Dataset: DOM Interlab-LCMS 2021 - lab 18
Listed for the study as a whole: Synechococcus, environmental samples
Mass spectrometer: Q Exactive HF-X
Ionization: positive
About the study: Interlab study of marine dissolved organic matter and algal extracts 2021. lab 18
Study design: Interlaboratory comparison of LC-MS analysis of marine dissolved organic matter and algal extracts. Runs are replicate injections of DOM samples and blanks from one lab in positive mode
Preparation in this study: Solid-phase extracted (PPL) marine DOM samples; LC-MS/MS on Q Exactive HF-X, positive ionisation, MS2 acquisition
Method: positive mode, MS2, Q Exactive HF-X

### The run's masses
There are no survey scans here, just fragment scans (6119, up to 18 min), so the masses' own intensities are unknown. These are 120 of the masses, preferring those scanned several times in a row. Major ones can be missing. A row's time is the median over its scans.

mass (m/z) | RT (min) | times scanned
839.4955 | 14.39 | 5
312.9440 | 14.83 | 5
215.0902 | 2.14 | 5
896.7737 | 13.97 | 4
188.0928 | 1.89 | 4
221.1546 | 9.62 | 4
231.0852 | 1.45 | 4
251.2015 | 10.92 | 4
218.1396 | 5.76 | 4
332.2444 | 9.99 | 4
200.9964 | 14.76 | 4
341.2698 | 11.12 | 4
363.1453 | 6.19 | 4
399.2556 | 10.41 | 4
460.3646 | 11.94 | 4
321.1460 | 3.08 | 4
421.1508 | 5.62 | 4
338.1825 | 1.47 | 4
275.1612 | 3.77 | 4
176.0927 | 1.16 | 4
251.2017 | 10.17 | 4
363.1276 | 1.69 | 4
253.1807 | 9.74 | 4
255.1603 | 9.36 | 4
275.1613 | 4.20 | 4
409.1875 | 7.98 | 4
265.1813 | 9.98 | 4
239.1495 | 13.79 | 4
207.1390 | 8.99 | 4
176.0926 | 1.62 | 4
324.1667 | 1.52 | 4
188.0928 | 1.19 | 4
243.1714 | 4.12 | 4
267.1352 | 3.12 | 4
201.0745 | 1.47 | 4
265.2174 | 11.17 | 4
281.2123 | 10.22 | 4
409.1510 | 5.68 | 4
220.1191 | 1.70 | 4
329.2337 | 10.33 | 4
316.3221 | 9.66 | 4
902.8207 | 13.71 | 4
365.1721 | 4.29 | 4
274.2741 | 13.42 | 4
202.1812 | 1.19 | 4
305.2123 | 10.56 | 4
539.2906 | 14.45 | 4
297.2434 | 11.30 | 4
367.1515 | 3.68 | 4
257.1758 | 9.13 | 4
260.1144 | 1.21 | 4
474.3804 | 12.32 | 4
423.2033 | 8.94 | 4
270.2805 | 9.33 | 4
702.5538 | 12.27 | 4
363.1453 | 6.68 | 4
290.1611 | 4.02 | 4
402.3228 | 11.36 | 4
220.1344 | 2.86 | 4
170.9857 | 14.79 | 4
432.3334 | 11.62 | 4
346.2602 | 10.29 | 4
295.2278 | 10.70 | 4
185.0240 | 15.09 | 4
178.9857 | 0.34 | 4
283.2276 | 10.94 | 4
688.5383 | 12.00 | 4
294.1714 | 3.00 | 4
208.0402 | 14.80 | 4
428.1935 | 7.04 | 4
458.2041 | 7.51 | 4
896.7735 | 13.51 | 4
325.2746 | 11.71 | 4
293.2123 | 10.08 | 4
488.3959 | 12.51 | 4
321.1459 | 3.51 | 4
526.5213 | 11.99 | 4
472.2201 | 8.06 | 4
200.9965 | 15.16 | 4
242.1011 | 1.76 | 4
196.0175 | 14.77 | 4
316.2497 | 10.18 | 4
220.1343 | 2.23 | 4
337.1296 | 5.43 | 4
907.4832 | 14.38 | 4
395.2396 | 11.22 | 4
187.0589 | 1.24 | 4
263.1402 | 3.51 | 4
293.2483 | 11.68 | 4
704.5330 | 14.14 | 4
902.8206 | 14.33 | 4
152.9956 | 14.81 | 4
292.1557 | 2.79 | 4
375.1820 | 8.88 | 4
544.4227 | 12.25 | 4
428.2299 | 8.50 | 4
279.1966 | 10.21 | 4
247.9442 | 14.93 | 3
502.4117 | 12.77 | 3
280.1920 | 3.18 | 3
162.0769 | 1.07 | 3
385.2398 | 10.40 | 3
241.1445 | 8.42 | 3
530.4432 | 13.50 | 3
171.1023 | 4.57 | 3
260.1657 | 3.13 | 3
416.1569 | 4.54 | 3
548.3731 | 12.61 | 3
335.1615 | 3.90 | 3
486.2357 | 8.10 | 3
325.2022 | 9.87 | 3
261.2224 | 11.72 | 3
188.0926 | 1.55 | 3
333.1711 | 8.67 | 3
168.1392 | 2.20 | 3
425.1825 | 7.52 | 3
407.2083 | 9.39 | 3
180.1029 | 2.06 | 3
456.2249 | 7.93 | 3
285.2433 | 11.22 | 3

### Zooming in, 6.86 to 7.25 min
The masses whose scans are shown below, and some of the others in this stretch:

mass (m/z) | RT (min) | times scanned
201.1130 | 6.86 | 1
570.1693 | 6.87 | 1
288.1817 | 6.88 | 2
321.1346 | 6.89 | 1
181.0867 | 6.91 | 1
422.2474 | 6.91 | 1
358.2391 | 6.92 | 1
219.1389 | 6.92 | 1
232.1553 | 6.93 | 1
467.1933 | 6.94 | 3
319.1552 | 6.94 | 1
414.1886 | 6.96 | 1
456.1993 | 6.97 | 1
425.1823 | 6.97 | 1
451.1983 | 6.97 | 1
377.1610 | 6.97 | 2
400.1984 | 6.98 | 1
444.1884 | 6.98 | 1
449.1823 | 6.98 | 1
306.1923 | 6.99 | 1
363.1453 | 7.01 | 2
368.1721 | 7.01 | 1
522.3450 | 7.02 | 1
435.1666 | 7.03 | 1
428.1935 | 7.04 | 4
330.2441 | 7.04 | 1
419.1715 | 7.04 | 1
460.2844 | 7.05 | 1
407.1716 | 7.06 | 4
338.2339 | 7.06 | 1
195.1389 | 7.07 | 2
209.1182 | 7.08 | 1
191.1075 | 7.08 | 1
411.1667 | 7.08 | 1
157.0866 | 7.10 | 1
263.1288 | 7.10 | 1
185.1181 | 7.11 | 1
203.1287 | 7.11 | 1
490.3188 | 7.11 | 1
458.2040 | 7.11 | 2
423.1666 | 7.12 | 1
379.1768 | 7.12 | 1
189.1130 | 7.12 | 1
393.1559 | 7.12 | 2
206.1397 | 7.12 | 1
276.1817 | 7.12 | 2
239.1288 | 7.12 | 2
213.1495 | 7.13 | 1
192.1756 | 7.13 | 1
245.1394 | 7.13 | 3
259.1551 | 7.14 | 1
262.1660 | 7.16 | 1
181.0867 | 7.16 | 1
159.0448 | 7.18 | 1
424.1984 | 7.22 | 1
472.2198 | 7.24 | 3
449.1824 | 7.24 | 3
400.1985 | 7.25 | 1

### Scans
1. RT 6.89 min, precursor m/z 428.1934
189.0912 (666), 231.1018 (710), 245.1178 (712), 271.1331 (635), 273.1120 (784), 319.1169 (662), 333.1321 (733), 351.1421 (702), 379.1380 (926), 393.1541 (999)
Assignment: Likely formula C20H26O9 ([M+NH4]+, ion C20H30NO9+). Estimated probability 0.97.
Fragment ions:
m/z 189.0912 C12H13O2+
m/z 231.1018 C14H15O3+
m/z 245.1178 C15H17O3+
m/z 271.1331 C17H19O3+
m/z 319.1169 C17H19O6+
m/z 379.1380 C19H23O8+
m/z 393.1541 C20H25O8+ (loss of H2O + NH3)

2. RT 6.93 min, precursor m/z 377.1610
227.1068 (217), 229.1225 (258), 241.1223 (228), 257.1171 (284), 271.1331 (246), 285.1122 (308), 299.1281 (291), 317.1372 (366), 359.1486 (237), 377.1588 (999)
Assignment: Likely formula C20H24O7 ([M+H]+, ion C20H25O7+). Estimated probability 0.93.
Fragment ions:
m/z 227.1068 C15H15O2+
m/z 229.1225 C15H17O2+
m/z 241.1223 C16H17O2+
m/z 257.1171 C16H17O3+
m/z 271.1331 C17H19O3+
m/z 285.1122 C17H17O4+ (loss of C3H8O3)
m/z 299.1281 C18H19O4+ (loss of C2H6O3)
m/z 359.1486 C20H23O6+ (loss of H2O)
m/z 377.1588 C20H25O7+ precursor

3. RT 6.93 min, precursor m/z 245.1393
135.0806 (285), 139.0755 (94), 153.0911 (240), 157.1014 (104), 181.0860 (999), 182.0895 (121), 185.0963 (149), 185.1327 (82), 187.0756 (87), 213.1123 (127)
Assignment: Best ion formula, uncertain: C12H21O5+. Another ion of the same compound would help confirm this. Estimated probability 0.67.
Fragment ions:
m/z 135.0806 C9H11O+
m/z 139.0755 C8H11O2+
m/z 153.0911 C9H13O2+ (loss of C3H8O3)
m/z 181.0860 C10H13O3+
m/z 213.1123 C11H17O4+ (loss of CH4O)

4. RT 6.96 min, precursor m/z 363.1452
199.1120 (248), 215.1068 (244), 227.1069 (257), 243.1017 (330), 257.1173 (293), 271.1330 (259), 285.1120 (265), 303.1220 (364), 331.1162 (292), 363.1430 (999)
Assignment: Ion formula C19H23O7+; adduct and structure open. Estimated probability 1.00.
Fragment ions:
m/z 199.1120 C14H15O+
m/z 215.1068 C14H15O2+
m/z 227.1069 C15H15O2+
m/z 243.1017 C15H15O3+
m/z 257.1173 C16H17O3+
m/z 271.1330 C17H19O3+ (loss of C2H4O4)
m/z 285.1120 C17H17O4+ (loss of C2H6O3)
m/z 303.1220 C17H19O5+ (loss of C2H4O2)
m/z 363.1430 C19H23O7+ precursor

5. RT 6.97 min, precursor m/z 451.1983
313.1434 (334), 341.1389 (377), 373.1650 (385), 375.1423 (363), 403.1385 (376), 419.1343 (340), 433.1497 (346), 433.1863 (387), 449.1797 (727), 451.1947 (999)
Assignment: Best ion formula, uncertain: C23H31O9+. Estimated probability 0.81.
Fragment ions:
m/z 313.1434 C19H21O4+
m/z 341.1389 C20H21O5+
m/z 373.1650 C21H25O6+ (loss of C2H6O3)
m/z 403.1385 C21H23O8+
m/z 433.1863 C23H29O8+ (loss of H2O)
m/z 451.1947 C23H31O9+ precursor

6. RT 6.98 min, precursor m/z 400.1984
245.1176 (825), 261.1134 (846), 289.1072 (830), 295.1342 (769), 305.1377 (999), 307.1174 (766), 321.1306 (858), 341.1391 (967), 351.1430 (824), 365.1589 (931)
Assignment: Best ion formula, uncertain: C19H30NO8+. Estimated probability 0.59.
Fragment ions:
m/z 289.1072 C16H17O5+
m/z 305.1377 C17H21O5+
m/z 307.1174 C16H19O6+
m/z 351.1430 C18H23O7+
m/z 365.1589 C19H25O7+ (loss of H2O + NH3)

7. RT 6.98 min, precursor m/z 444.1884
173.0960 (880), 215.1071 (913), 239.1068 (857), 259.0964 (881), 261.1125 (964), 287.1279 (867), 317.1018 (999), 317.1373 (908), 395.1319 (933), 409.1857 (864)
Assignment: Best ion formula, uncertain: C20H30NO10+. Estimated probability 0.57.
Fragment ions:
m/z 173.0960 C12H13O+
m/z 215.1071 C14H15O2+
m/z 239.1068 C16H15O2+
m/z 261.1125 C15H17O4+
m/z 287.1279 C17H19O4+
m/z 317.1018 C17H17O6+
m/z 317.1373 C18H21O5+

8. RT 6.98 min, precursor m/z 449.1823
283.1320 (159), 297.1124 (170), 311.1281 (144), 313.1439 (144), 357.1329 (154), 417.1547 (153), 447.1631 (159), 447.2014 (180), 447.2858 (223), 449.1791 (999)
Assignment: Best ion formula, uncertain: C23H29O9+. Estimated probability 0.88.
Fragment ions:
m/z 283.1320 C18H19O3+
m/z 297.1124 C18H17O4+
m/z 311.1281 C19H19O4+
m/z 313.1439 C19H21O4+
m/z 357.1329 C20H21O6+ (loss of C3H8O3)
m/z 417.1547 C22H25O8+ (loss of CH4O)
m/z 449.1791 C23H29O9+ precursor

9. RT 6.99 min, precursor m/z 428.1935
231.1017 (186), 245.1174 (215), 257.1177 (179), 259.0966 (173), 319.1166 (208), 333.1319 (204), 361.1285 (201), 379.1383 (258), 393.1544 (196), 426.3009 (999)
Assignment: Likely formula C20H26O9 ([M+NH4]+, ion C20H30NO9+). Estimated probability 0.97.
Fragment ions:
m/z 231.1017 C14H15O3+
m/z 245.1174 C15H17O3+
m/z 319.1166 C17H19O6+
m/z 361.1285 C19H21O7+
m/z 379.1383 C19H23O8+
m/z 393.1544 C20H25O8+ (loss of H2O + NH3)

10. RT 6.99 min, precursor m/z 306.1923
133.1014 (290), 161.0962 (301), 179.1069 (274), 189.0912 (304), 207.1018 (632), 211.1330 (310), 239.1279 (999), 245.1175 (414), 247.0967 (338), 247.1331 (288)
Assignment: Best ion formula, uncertain: C14H28NO6+. Another ion of the same compound would help confirm this. Estimated probability 0.86.
Fragment ions:
m/z 133.1014 C10H13+
m/z 161.0962 C11H13O+
m/z 179.1069 C11H15O2+
m/z 189.0912 C12H13O2+
m/z 207.1018 C12H15O3+
m/z 211.1330 C12H19O3+
m/z 239.1279 C13H19O4+

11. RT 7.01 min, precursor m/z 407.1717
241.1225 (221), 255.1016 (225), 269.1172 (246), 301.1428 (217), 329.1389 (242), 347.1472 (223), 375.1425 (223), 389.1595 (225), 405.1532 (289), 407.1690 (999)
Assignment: Best ion formula, uncertain: C21H27O8+. Estimated probability 0.86.
Fragment ions:
m/z 241.1225 C16H17O2+
m/z 255.1016 C16H15O3+
m/z 269.1172 C17H17O3+
m/z 301.1428 C18H21O4+
m/z 329.1389 C19H21O5+ (loss of C2H6O3)
m/z 389.1595 C21H25O7+ (loss of H2O)
m/z 407.1690 C21H27O8+ precursor

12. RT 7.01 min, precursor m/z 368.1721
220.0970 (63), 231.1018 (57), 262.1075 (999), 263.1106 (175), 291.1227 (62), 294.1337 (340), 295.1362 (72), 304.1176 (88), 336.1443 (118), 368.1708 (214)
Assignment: Best ion formula, uncertain: C18H26NO7+. Estimated probability 0.72.
Fragment ions:
m/z 220.0970 C12H14NO3+
m/z 231.1018 C14H15O3+
m/z 262.1075 C14H16NO4+
m/z 291.1227 C16H19O5+ (loss of C2H7NO2)
m/z 294.1337 C15H20NO5+ (loss of C3H6O2)
m/z 304.1176 C16H18NO5+
m/z 336.1443 C17H22NO6+ (loss of CH4O)
m/z 368.1708 C18H26NO7+ precursor

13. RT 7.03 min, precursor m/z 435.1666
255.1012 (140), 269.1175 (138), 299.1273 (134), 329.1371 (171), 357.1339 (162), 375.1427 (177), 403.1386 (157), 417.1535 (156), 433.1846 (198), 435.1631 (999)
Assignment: Best ion formula, uncertain: C22H27O9+. Estimated probability 0.88.
Fragment ions:
m/z 255.1012 C16H15O3+
m/z 269.1175 C17H17O3+
m/z 299.1273 C18H19O4+
m/z 357.1339 C20H21O6+ (loss of C2H6O3)
m/z 375.1427 C20H23O7+ (loss of C2H4O2)
m/z 403.1386 C21H23O8+ (loss of CH4O)
m/z 417.1535 C22H25O8+ (loss of H2O)
m/z 435.1631 C22H27O9+ precursor

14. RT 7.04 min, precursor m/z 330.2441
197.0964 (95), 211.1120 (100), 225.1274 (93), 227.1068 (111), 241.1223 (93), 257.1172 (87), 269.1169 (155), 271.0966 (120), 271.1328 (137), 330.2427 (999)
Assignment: Best ion formula, uncertain: C21H32NO2+.

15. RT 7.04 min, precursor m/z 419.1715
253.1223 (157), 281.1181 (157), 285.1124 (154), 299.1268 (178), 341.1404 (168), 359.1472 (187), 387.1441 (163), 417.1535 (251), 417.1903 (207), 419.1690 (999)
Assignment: Likely formula C22H26O8 ([M+H]+, ion C22H27O8+). Estimated probability 0.74.
Fragment ions:
m/z 253.1223 C17H17O2+
m/z 281.1181 C18H17O3+
m/z 285.1124 C17H17O4+
m/z 299.1268 C18H19O4+
m/z 341.1404 C20H21O5+ (loss of C2H6O3)
m/z 387.1441 C21H23O7+ (loss of CH4O)
m/z 419.1690 C22H27O8+ precursor

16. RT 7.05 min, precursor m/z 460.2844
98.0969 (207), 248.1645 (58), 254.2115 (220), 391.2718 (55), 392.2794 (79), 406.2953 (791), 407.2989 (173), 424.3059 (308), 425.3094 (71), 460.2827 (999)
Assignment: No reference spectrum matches. No formula scored well. Mass differences fit HCl to 424.3059. Small ions: 98.0969 C6H12N+.

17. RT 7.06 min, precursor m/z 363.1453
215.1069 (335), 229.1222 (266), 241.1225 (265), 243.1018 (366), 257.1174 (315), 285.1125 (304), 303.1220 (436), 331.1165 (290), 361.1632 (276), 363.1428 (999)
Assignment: Ion formula C19H23O7+; adduct and structure open. Estimated probability 1.00.
Fragment ions:
m/z 215.1069 C14H15O2+
m/z 229.1222 C15H17O2+
m/z 241.1225 C16H17O2+
m/z 243.1018 C15H15O3+
m/z 257.1174 C16H17O3+
m/z 285.1125 C17H17O4+ (loss of C2H6O3)
m/z 303.1220 C17H19O5+ (loss of C2H4O2)
m/z 363.1428 C19H23O7+ precursor

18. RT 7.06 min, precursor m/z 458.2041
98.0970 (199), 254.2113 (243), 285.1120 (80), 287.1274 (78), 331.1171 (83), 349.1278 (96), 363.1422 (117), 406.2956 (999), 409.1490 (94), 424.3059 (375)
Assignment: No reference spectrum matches. No formula scored well. Small ions: 98.0970 C6H12N+.

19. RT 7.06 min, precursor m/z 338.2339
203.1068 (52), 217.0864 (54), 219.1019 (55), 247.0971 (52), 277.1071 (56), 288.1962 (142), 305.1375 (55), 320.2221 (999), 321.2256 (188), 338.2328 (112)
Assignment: Likely formula C19H31NO4 ([M+H]+, ion C19H32NO4+). Estimated probability 0.85.
Fragment ions:
m/z 288.1962 C18H26NO2+
m/z 320.2221 C19H30NO3+ (loss of H2O)
m/z 338.2328 C19H32NO4+ precursor

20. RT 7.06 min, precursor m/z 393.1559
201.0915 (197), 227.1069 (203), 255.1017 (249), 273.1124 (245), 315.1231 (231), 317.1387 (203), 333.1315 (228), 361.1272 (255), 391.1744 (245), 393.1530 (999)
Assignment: Ion formula C20H25O8+; adduct and structure open. Estimated probability 0.96.
Fragment ions:
m/z 201.0915 C13H13O2+
m/z 227.1069 C15H15O2+
m/z 255.1017 C16H15O3+
m/z 273.1124 C16H17O4+
m/z 315.1231 C18H19O5+ (loss of C2H6O3)
m/z 317.1387 C18H21O5+ (loss of C2H4O3)
m/z 361.1272 C19H21O7+ (loss of CH4O)
m/z 393.1530 C20H25O8+ precursor

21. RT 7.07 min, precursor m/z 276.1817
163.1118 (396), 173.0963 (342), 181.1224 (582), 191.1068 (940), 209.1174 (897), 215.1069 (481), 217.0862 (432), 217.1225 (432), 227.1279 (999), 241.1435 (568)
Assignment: Likely formula C13H22O5 ([M+NH4]+, ion C13H26NO5+). Estimated probability 1.00.
Fragment ions:
m/z 163.1118 C11H15O+
m/z 173.0963 C12H13O+
m/z 181.1224 C11H17O2+
m/z 191.1068 C12H15O2+
m/z 209.1174 C12H17O3+
m/z 227.1279 C12H19O4+
m/z 241.1435 C13H21O4+ (loss of H2O + NH3)

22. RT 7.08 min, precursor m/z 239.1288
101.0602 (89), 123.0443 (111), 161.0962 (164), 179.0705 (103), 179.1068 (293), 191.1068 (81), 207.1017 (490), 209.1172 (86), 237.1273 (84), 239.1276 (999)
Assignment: Likely formula C13H18O4 ([M+H]+, ion C13H19O4+). Estimated probability 0.95.
Fragment ions:
m/z 101.0602 C5H9O2+
m/z 123.0443 C7H7O2+
m/z 161.0962 C11H13O+ (loss of C2H6O3)
m/z 179.0705 C10H11O3+ (loss of C3H8O)
m/z 179.1068 C11H15O2+ (loss of C2H4O2)
m/z 191.1068 C12H15O2+ (loss of CH4O2)
m/z 207.1017 C12H15O3+ (loss of CH4O)
m/z 209.1172 C12H17O3+ (loss of CH2O)
m/z 239.1276 C13H19O4+ precursor

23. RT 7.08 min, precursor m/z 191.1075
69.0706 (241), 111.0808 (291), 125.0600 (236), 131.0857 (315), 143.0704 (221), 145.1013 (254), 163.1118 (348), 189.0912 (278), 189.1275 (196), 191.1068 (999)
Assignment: Ion formula C12H15O2+; adduct and structure open. Estimated probability 1.00.
Fragment ions:
m/z 69.0706 C5H9+
m/z 111.0808 C7H11O+ (loss of C5H4O)
m/z 125.0600 C7H9O2+ (loss of C5H6)
m/z 131.0857 C10H11+ (loss of C2H4O2)
m/z 145.1013 C11H13+ (loss of CH2O2)
m/z 163.1118 C11H15O+ (loss of CO)
m/z 191.1068 C12H15O2+ precursor

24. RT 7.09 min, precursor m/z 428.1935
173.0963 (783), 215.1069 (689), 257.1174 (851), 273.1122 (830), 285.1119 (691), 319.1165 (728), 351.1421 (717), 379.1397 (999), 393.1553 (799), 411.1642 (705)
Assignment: Best ion formula, uncertain: C20H30NO9+. Estimated probability 0.58.
Fragment ions:
m/z 173.0963 C12H13O+
m/z 215.1069 C14H15O2+
m/z 285.1119 C17H17O4+
m/z 319.1165 C17H19O6+
m/z 379.1397 C19H23O8+
m/z 393.1553 C20H25O8+ (loss of H2O + NH3)
m/z 411.1642 C20H27O9+ (loss of NH3)

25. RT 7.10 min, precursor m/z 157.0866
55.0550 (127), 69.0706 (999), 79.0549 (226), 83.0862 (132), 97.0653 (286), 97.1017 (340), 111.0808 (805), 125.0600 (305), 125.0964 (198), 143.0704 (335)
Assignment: Ion formula C8H13O3+; adduct and structure open. Possibly formed in the source. Estimated probability 1.00.
Fragment ions:
m/z 55.0550 C4H7+
m/z 69.0706 C5H9+ (loss of C3H4O3)
m/z 79.0549 C6H7+ (loss of C2H6O3)
m/z 83.0862 C6H11+ (loss of C2H2O3)
m/z 97.0653 C6H9O+ (loss of C2H4O2)
m/z 111.0808 C7H11O+ (loss of CH2O2)
m/z 125.0600 C7H9O2+ (loss of CH4O)
m/z 143.0704 C7H11O3+ (loss of CH2)

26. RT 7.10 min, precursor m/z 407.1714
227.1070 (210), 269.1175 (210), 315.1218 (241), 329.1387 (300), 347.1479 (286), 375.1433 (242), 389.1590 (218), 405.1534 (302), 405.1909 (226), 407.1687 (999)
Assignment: Likely formula C21H26O8 ([M+H]+, ion C21H27O8+). Estimated probability 0.89.
Candidates for C21H26O8 [M+H]+, with the chance of each:
Ailantinol A, COC(=O)C(C)C1CC(=O)OC2CC3C(C)=CC(=O)C(O)C3(C)C3C(=O)OCC213 26%
not listed 74%
Fragment ions:
m/z 227.1070 C15H15O2+
m/z 269.1175 C17H17O3+
m/z 315.1218 C18H19O5+ (loss of C3H8O3)
m/z 329.1387 C19H21O5+ (loss of C2H6O3)
m/z 347.1479 C19H23O6+ (loss of C2H4O2)
m/z 375.1433 C20H23O7+ (loss of CH4O)
m/z 389.1590 C21H25O7+ (loss of H2O)
m/z 407.1687 C21H27O8+ precursor

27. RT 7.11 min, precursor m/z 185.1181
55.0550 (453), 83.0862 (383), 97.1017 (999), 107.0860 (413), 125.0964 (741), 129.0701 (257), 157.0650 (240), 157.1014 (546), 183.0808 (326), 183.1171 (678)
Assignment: Likely formula C10H16O3 ([M+H]+, ion C10H17O3+). Estimated probability 0.82.
Fragment ions:
m/z 55.0550 C4H7+
m/z 83.0862 C6H11+
m/z 97.1017 C7H13+ (loss of C3H4O3)
m/z 107.0860 C8H11+ (loss of C2H6O3)
m/z 125.0964 C8H13O+ (loss of C2H4O2)

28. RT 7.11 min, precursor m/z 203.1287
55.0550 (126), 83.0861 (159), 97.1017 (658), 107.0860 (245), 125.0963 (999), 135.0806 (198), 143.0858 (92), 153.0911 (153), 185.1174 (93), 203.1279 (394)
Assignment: [M+H]+ of C10H18O4; a weak lead is COC(=O)CCCCCCCC(=O)O or something close to it. Estimated probability 0.51.
Candidates for C10H18O4 [M+H]+, with the chance of each:
COC(=O)CCCCCCCC(=O)O 37%
Sebacic acid, O=C(O)CCCCCCCCC(=O)O 9%
not listed 54%
Fragment ions:
m/z 55.0550 C4H7+
m/z 83.0861 C6H11+
m/z 97.1017 C7H13+
m/z 107.0860 C8H11+
m/z 125.0963 C8H13O+ (loss of C2H6O3)
m/z 135.0806 C9H11O+
m/z 153.0911 C9H13O2+
m/z 185.1174 C10H17O3+ (loss of H2O)
m/z 203.1279 C10H19O4+ precursor

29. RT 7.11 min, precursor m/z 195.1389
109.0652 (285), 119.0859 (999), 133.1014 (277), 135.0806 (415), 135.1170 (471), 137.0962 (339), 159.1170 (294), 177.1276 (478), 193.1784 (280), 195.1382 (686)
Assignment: Ion formula C12H19O2+; adduct and structure open. Estimated probability 1.00.
Fragment ions:
m/z 109.0652 C7H9O+ (loss of C5H10O)
m/z 119.0859 C9H11+ (loss of C3H8O2)
m/z 133.1014 C10H13+ (loss of C2H6O2)
m/z 135.0806 C9H11O+ (loss of C3H8O)
m/z 135.1170 C10H15+ (loss of C2H4O2)
m/z 137.0962 C9H13O+ (loss of C3H6O)
m/z 159.1170 C12H15+ (loss of 2 H2O)
m/z 177.1276 C12H17O+ (loss of H2O)
m/z 195.1382 C12H19O2+ precursor

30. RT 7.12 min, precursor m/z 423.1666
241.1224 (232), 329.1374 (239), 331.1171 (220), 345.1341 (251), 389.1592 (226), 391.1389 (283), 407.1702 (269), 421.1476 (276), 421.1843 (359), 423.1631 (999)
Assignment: Likely formula C21H26O9 ([M+H]+, ion C21H27O9+). Estimated probability 0.86.
Fragment ions:
m/z 241.1224 C16H17O2+
m/z 329.1374 C19H21O5+ (loss of C2H6O4)
m/z 331.1171 C18H19O6+ (loss of C3H8O3)
m/z 345.1341 C19H21O6+ (loss of C2H6O3)
m/z 391.1389 C20H23O8+ (loss of CH4O)
m/z 423.1631 C21H27O9+ precursor

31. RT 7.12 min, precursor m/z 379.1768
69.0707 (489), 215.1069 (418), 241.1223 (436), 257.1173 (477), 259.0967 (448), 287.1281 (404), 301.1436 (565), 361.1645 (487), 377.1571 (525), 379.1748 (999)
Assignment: Likely formula C20H26O7 ([M+H]+, ion C20H27O7+). Estimated probability 0.97.
Fragment ions:
m/z 69.0707 C5H9+
m/z 215.1069 C14H15O2+
m/z 241.1223 C16H17O2+
m/z 257.1173 C16H17O3+
m/z 259.0967 C15H15O4+
m/z 287.1281 C17H19O4+ (loss of C3H8O3)
m/z 301.1436 C18H21O4+ (loss of C2H6O3)
m/z 361.1645 C20H25O6+ (loss of H2O)
m/z 379.1748 C20H27O7+ precursor

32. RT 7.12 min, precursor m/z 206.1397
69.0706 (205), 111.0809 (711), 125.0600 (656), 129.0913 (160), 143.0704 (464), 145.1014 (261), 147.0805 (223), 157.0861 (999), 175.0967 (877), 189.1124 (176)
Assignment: Likely formula C9H16O4 ([M+NH4]+, ion C9H20NO4+). Estimated probability 0.89.
Candidates for C9H16O4 [M+NH4]+, with the chance of each:
Dimethyl pimelate, COC(=O)CCCCCC(=O)OC 7%
Azelaic acid, O=C(O)CCCCCCCC(=O)O 4%
dimethyl 2-butylpropanedioate, CCCCC(C(=O)OC)C(=O)OC 3%
not listed 86%
Fragment ions:
m/z 69.0706 C5H9+
m/z 111.0809 C7H11O+
m/z 125.0600 C7H9O2+
m/z 129.0913 C7H13O2+ (loss of C2H7NO2)
m/z 143.0704 C7H11O3+
m/z 157.0861 C8H13O3+
m/z 175.0967 C8H15O4+ (loss of CH5N)
m/z 189.1124 C9H17O4+ (loss of NH3)

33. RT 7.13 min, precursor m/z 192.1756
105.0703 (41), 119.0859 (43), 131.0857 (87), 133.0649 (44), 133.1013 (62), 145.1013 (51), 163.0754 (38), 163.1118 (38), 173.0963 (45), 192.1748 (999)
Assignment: Best ion formula, uncertain: C13H22N+.

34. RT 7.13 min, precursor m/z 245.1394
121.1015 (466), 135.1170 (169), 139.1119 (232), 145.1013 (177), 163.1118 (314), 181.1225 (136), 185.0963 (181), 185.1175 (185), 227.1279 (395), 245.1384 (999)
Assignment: Best ion formula, uncertain: C12H21O5+. Possibly formed in the source. Estimated probability 0.89.
Fragment ions:
m/z 121.1015 C9H13+
m/z 135.1170 C10H15+
m/z 139.1119 C9H15O+
m/z 145.1013 C11H13+
m/z 163.1118 C11H15O+
m/z 181.1225 C11H17O2+ (loss of CH2O2 + H2O)
m/z 185.1175 C10H17O3+ (loss of C2H4O2)
m/z 227.1279 C12H19O4+ (loss of H2O)
m/z 245.1384 C12H21O5+ precursor

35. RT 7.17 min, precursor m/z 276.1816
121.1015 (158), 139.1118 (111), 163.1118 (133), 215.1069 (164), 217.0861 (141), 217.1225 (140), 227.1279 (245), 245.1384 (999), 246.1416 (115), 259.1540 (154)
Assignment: Likely formula C13H22O5 ([M+NH4]+, ion C13H26NO5+). Estimated probability 0.84.
Fragment ions:
m/z 121.1015 C9H13+
m/z 139.1118 C9H15O+
m/z 163.1118 C11H15O+
m/z 227.1279 C12H19O4+
m/z 245.1384 C12H21O5+ (loss of CH5N)
m/z 259.1540 C13H23O5+ (loss of NH3)

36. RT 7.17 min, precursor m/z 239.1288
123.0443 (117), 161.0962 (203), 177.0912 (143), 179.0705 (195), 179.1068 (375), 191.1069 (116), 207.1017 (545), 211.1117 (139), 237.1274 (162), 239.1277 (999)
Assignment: Likely formula C13H18O4 ([M+H]+, ion C13H19O4+). Estimated probability 0.95.
Fragment ions:
m/z 123.0443 C7H7O2+
m/z 161.0962 C11H13O+ (loss of C2H6O3)
m/z 177.0912 C11H13O2+ (loss of C2H6O2)
m/z 179.0705 C10H11O3+ (loss of C3H8O)
m/z 179.1068 C11H15O2+ (loss of C2H4O2)
m/z 191.1069 C12H15O2+ (loss of CH4O2)
m/z 207.1017 C12H15O3+ (loss of CH4O)
m/z 239.1277 C13H19O4+ precursor

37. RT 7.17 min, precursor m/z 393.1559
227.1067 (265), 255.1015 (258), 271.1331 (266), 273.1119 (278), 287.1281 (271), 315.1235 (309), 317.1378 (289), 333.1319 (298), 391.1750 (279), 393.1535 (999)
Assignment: Likely formula C20H24O8 ([M+H]+, ion C20H25O8+). Estimated probability 0.89.
Fragment ions:
m/z 227.1067 C15H15O2+
m/z 255.1015 C16H15O3+
m/z 271.1331 C17H19O3+
m/z 273.1119 C16H17O4+
m/z 287.1281 C17H19O4+
m/z 315.1235 C18H19O5+ (loss of C2H6O3)
m/z 317.1378 C18H21O5+ (loss of C2H4O3)
m/z 393.1535 C20H25O8+ precursor

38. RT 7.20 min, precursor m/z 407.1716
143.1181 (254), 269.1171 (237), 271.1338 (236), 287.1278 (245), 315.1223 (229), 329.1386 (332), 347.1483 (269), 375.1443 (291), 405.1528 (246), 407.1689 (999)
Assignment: Ion formula C21H27O8+; adduct and structure open. A better scan would help confirm this. Estimated probability 0.98.
Fragment ions:
m/z 269.1171 C17H17O3+
m/z 271.1338 C17H19O3+
m/z 287.1278 C17H19O4+
m/z 315.1223 C18H19O5+ (loss of C3H8O3)
m/z 329.1386 C19H21O5+ (loss of C2H6O3)
m/z 347.1483 C19H23O6+ (loss of C2H4O2)
m/z 375.1443 C20H23O7+ (loss of CH4O)
m/z 407.1689 C21H27O8+ precursor

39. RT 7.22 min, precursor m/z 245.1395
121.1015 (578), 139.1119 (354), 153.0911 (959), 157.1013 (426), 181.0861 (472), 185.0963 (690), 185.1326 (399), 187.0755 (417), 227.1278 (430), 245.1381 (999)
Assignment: Best ion formula, uncertain: C12H21O5+. Estimated probability 0.64.
Fragment ions:
m/z 121.1015 C9H13+
m/z 139.1119 C9H15O+
m/z 153.0911 C9H13O2+ (loss of C3H8O3)
m/z 181.0861 C10H13O3+
m/z 227.1278 C12H19O4+ (loss of H2O)
m/z 245.1381 C12H21O5+ precursor

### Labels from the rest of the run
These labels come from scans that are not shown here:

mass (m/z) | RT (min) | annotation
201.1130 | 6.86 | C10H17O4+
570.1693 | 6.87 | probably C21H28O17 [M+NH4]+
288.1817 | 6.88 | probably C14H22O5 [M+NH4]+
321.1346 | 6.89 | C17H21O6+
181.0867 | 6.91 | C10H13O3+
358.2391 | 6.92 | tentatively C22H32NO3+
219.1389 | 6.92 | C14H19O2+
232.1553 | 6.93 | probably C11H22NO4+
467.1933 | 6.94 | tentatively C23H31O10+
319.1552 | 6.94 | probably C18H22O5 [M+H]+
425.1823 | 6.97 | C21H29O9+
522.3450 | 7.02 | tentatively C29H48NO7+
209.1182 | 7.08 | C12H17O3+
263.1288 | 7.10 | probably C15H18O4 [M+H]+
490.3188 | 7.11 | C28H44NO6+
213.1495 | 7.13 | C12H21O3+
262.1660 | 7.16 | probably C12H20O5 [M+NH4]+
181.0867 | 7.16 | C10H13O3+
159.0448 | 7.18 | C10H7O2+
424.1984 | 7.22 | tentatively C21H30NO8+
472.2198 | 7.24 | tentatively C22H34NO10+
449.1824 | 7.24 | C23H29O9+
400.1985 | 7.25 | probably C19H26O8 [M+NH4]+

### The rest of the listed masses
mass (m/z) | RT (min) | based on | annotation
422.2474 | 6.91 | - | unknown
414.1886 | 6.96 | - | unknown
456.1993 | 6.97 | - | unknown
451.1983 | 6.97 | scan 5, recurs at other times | tentatively C23H31O9+ (perhaps background, or a peak's tail)
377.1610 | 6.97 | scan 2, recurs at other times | probably C20H24O7 [M+H]+ (perhaps background, or a peak's tail)
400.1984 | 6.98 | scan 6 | tentatively C19H30NO8+
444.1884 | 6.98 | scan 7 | tentatively C20H30NO10+
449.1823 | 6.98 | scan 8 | tentatively C23H29O9+
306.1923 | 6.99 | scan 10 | tentatively C14H28NO6+
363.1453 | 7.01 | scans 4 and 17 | C19H23O7+
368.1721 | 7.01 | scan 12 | tentatively C18H26NO7+
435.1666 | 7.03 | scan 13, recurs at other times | tentatively C22H27O9+ (perhaps background, or a peak's tail)
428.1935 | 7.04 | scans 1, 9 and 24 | probably C20H26O9 [M+NH4]+
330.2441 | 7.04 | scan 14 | tentatively C21H32NO2+
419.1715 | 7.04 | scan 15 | probably C22H26O8 [M+H]+
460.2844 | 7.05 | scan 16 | unknown
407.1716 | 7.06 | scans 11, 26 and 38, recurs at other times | probably C21H26O8 [M+H]+ (perhaps background, or a peak's tail)
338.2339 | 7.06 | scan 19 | probably C19H31NO4 [M+H]+
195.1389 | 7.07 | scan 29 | C12H19O2+
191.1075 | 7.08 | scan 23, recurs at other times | C12H15O2+ (perhaps background, or a peak's tail)
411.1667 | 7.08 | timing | probably [M+H]+ of the molecule that gives 428.1935 (C20H26O9)
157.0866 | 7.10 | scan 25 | C8H13O3+
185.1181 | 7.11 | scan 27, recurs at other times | probably C10H16O3 [M+H]+ (perhaps background, or a peak's tail)
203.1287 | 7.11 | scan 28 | tentatively COC(=O)CCCCCCCC(=O)O or an isomer, C10H18O4 [M+H]+
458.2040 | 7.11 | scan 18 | unknown
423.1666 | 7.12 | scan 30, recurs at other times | probably C21H26O9 [M+H]+ (perhaps background, or a peak's tail)
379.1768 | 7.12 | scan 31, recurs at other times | probably C20H26O7 [M+H]+ (perhaps background, or a peak's tail)
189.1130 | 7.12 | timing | probably [M+H]+ of the molecule that gives 206.1397 (C9H16O4)
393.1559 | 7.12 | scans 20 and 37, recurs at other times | probably C20H24O8 [M+H]+ (perhaps background, or a peak's tail)
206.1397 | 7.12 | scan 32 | probably C9H16O4 [M+NH4]+
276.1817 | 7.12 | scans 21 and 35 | probably C13H22O5 [M+NH4]+
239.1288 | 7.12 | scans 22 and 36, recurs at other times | probably C13H18O4 [M+H]+ (perhaps background, or a peak's tail)
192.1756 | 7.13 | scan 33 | tentatively C13H22N+
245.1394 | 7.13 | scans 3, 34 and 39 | tentatively C12H21O5+
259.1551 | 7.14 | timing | probably [M+H]+ of the molecule that gives 276.1817 (C13H22O5)

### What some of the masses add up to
- At 7.04 min, 2 masses probably come from one molecule, C20H26O9: 428.1935 [M+NH4]+ and 411.1667 [M+H]+.
- At 7.12 min, 2 masses probably come from one molecule, C9H16O4: 206.1397 [M+NH4]+ and 189.1130 [M+H]+.
- At 7.12 min, 2 masses probably come from one molecule, C13H22O5: 276.1817 [M+NH4]+ and 259.1551 [M+H]+.